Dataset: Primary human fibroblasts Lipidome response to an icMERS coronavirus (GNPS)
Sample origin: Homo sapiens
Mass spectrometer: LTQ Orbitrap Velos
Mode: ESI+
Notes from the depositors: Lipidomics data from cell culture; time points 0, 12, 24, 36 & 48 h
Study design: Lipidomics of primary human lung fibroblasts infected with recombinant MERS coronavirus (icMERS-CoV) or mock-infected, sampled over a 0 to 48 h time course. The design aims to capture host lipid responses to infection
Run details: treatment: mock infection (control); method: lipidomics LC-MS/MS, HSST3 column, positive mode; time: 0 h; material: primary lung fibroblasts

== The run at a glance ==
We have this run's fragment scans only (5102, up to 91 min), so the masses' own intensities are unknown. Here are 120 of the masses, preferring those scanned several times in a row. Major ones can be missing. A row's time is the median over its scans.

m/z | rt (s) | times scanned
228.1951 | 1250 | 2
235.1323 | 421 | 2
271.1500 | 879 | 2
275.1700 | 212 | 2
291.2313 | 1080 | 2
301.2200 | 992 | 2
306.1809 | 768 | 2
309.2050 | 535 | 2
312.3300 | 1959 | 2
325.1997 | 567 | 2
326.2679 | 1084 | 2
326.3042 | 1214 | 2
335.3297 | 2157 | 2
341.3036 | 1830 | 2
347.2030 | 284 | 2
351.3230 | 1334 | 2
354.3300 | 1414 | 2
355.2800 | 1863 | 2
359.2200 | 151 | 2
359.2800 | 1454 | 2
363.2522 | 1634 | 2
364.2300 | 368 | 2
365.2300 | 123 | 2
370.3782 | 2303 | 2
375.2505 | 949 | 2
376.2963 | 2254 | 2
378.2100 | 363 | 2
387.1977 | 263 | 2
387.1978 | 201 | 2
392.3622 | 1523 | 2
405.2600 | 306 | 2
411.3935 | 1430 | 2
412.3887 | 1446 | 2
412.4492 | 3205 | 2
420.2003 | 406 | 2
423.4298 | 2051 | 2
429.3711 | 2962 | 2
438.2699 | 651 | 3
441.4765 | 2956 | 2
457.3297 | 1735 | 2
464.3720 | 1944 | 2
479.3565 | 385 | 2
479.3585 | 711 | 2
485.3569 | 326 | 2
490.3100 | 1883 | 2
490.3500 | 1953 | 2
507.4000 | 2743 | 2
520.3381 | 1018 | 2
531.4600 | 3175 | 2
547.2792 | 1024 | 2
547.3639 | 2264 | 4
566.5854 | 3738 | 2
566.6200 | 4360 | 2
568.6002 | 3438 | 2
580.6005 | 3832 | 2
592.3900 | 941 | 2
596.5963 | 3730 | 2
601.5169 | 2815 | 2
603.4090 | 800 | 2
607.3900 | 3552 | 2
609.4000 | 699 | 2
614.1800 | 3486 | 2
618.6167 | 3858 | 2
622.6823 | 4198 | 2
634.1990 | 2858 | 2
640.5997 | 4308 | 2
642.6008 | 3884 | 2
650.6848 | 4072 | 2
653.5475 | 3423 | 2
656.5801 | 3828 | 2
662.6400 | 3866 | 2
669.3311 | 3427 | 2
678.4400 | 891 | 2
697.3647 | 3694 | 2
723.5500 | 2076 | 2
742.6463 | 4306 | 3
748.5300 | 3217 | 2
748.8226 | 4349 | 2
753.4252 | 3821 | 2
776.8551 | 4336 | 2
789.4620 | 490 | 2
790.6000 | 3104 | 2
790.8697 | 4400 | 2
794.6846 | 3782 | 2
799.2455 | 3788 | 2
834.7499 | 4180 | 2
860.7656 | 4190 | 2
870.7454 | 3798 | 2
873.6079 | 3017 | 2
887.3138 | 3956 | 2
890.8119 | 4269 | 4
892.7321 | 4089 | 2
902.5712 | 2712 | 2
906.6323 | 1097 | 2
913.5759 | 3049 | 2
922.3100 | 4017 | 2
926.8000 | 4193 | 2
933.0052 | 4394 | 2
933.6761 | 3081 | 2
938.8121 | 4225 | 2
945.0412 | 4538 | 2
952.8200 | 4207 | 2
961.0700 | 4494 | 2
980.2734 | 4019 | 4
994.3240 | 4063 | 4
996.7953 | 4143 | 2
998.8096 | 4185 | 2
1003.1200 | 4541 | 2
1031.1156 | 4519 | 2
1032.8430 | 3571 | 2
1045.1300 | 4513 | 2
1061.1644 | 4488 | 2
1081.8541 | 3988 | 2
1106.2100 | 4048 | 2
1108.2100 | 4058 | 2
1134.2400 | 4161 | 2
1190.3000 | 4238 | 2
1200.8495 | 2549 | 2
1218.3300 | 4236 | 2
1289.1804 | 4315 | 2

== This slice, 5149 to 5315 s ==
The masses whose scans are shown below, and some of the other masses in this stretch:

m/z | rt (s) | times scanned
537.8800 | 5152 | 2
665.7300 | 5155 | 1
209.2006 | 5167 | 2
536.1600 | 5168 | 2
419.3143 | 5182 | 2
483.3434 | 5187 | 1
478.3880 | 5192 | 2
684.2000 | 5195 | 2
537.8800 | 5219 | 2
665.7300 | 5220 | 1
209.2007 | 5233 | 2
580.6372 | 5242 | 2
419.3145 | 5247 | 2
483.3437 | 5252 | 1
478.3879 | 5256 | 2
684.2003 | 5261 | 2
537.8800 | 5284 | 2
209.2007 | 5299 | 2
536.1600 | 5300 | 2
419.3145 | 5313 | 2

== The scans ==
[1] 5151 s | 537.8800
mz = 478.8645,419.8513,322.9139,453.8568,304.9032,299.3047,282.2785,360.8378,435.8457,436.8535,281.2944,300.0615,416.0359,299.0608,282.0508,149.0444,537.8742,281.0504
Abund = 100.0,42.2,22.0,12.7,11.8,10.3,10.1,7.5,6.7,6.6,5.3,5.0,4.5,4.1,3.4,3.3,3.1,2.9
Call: Likely inorganic or metal-containing ion.

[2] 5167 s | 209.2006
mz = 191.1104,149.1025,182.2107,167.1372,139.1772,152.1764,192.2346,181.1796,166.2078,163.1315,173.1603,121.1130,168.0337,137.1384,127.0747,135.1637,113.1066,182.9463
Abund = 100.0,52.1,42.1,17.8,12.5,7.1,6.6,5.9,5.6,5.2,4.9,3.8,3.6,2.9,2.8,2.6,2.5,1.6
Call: The ion is C13H25N2+. A better scan would help confirm this. Much of the strong signal is not assigned to this ion.

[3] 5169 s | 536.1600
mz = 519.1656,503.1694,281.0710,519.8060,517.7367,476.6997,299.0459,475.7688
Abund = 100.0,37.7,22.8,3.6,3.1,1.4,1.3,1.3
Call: Likely siloxane background ion. A better scan would help confirm this.

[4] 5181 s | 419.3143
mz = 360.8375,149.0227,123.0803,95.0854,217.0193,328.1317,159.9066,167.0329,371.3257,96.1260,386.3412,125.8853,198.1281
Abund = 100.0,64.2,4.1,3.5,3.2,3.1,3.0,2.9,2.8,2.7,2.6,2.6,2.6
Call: Ion C26H43O4+, likely [M+H]+ of C26H42O4; structure open.

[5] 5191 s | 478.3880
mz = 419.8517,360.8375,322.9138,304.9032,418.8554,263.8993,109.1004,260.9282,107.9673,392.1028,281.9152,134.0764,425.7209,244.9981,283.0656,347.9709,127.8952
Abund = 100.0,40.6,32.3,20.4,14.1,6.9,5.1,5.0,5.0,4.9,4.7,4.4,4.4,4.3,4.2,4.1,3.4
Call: Tentative composition C29H52NO4+. A better scan would help confirm this. Much of the strong signal is not assigned to this ion.

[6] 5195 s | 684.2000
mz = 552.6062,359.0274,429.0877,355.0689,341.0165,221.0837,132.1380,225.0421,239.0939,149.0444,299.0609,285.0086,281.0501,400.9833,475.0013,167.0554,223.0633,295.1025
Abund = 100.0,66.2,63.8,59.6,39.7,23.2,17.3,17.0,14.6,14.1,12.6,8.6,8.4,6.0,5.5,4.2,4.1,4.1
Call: Likely siloxane background ion.

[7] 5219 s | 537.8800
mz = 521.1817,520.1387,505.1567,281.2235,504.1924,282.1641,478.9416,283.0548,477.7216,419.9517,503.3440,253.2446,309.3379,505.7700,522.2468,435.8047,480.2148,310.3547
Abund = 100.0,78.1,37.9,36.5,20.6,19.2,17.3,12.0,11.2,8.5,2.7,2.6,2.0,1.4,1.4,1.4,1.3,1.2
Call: Likely inorganic or metal-containing ion. A better scan would help confirm this.

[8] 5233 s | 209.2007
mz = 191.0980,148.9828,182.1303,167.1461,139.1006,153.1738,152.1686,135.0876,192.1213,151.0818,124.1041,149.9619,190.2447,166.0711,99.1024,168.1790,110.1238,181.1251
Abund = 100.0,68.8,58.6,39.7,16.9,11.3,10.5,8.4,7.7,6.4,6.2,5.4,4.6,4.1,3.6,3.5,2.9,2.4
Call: The ion is C13H25N2+. A better scan would help confirm this. Much of the strong signal is not assigned to this ion.

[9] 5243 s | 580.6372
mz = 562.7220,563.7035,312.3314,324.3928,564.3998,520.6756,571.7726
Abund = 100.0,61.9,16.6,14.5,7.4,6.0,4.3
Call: Likely inorganic or metal-containing ion.

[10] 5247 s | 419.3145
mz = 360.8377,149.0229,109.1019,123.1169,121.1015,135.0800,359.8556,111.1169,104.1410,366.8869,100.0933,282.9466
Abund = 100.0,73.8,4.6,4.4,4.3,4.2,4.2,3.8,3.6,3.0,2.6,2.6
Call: Ion C26H43O4+, likely [M+H]+ of C26H42O4; structure open.

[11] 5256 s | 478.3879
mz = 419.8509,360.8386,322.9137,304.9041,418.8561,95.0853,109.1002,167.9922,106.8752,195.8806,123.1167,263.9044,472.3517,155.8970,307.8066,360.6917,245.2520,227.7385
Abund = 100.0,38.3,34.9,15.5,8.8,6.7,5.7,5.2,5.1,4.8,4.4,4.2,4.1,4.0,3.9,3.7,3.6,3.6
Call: Tentative composition C29H52NO4+. A better scan would help confirm this. Much of the strong signal is not assigned to this ion.

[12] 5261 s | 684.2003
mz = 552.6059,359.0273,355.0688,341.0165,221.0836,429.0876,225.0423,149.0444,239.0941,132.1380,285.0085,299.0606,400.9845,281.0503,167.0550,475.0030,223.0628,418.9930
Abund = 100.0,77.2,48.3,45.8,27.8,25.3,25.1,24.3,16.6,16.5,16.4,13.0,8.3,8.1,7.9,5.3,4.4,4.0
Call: Likely siloxane background ion.

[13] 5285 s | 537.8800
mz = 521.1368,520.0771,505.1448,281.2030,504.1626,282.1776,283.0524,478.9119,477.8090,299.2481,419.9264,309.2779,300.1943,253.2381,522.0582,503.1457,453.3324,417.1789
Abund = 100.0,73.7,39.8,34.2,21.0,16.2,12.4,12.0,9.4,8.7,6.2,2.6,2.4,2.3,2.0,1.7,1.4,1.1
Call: Likely inorganic or metal-containing ion. A better scan would help confirm this.

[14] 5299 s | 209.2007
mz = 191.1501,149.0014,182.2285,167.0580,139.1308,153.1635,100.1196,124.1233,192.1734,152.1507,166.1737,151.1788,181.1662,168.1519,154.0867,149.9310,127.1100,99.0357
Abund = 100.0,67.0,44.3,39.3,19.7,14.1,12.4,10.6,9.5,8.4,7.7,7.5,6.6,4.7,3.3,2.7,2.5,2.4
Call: The ion is C13H25N2+. A better scan would help confirm this. Much of the strong signal is not assigned to this ion.

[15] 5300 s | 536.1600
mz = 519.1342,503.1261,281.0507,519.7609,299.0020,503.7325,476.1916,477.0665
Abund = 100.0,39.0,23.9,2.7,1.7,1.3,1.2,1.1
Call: Likely siloxane background ion. A better scan would help confirm this.

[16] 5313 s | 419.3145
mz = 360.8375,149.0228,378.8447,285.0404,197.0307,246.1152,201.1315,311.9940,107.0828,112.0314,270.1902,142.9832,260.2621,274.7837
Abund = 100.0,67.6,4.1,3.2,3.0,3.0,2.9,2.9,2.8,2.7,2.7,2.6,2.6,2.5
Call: Tentative composition C26H43O4+. A better scan would help confirm this.

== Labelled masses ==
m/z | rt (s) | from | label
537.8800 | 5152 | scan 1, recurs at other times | probably an inorganic or metal-containing ion (perhaps background, or a peak's tail)
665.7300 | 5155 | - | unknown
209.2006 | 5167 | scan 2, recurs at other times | probably C13H25N2+ (the spectrum may be mixed) (perhaps background, or a peak's tail)
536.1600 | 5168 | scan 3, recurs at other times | probably a siloxane background ion (perhaps background, or a peak's tail)
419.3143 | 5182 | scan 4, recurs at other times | probably C26H42O4 [M+H]+ (perhaps background, or a peak's tail)
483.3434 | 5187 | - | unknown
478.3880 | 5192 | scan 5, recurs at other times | tentatively C29H52NO4+ (the spectrum may be mixed) (perhaps background, or a peak's tail)
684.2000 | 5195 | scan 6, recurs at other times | probably a siloxane background ion (perhaps background, or a peak's tail)
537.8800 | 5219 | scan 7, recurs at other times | probably an inorganic or metal-containing ion (perhaps background, or a peak's tail)
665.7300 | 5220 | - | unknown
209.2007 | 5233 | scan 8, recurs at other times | probably C13H25N2+ (the spectrum may be mixed) (perhaps background, or a peak's tail)
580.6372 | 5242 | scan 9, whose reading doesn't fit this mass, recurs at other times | unknown (perhaps background, or a peak's tail)
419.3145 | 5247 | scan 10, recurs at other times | probably C26H42O4 [M+H]+ (perhaps background, or a peak's tail)
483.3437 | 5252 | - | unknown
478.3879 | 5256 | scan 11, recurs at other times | tentatively C29H52NO4+ (the spectrum may be mixed) (perhaps background, or a peak's tail)
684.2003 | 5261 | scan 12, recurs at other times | probably a siloxane background ion (perhaps background, or a peak's tail)
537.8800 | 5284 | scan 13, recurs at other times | probably an inorganic or metal-containing ion (perhaps background, or a peak's tail)
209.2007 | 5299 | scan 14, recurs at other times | probably C13H25N2+ (the spectrum may be mixed) (perhaps background, or a peak's tail)
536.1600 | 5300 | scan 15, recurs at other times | probably a siloxane background ion (perhaps background, or a peak's tail)
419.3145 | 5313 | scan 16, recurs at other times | tentatively C26H43O4+ (perhaps background, or a peak's tail)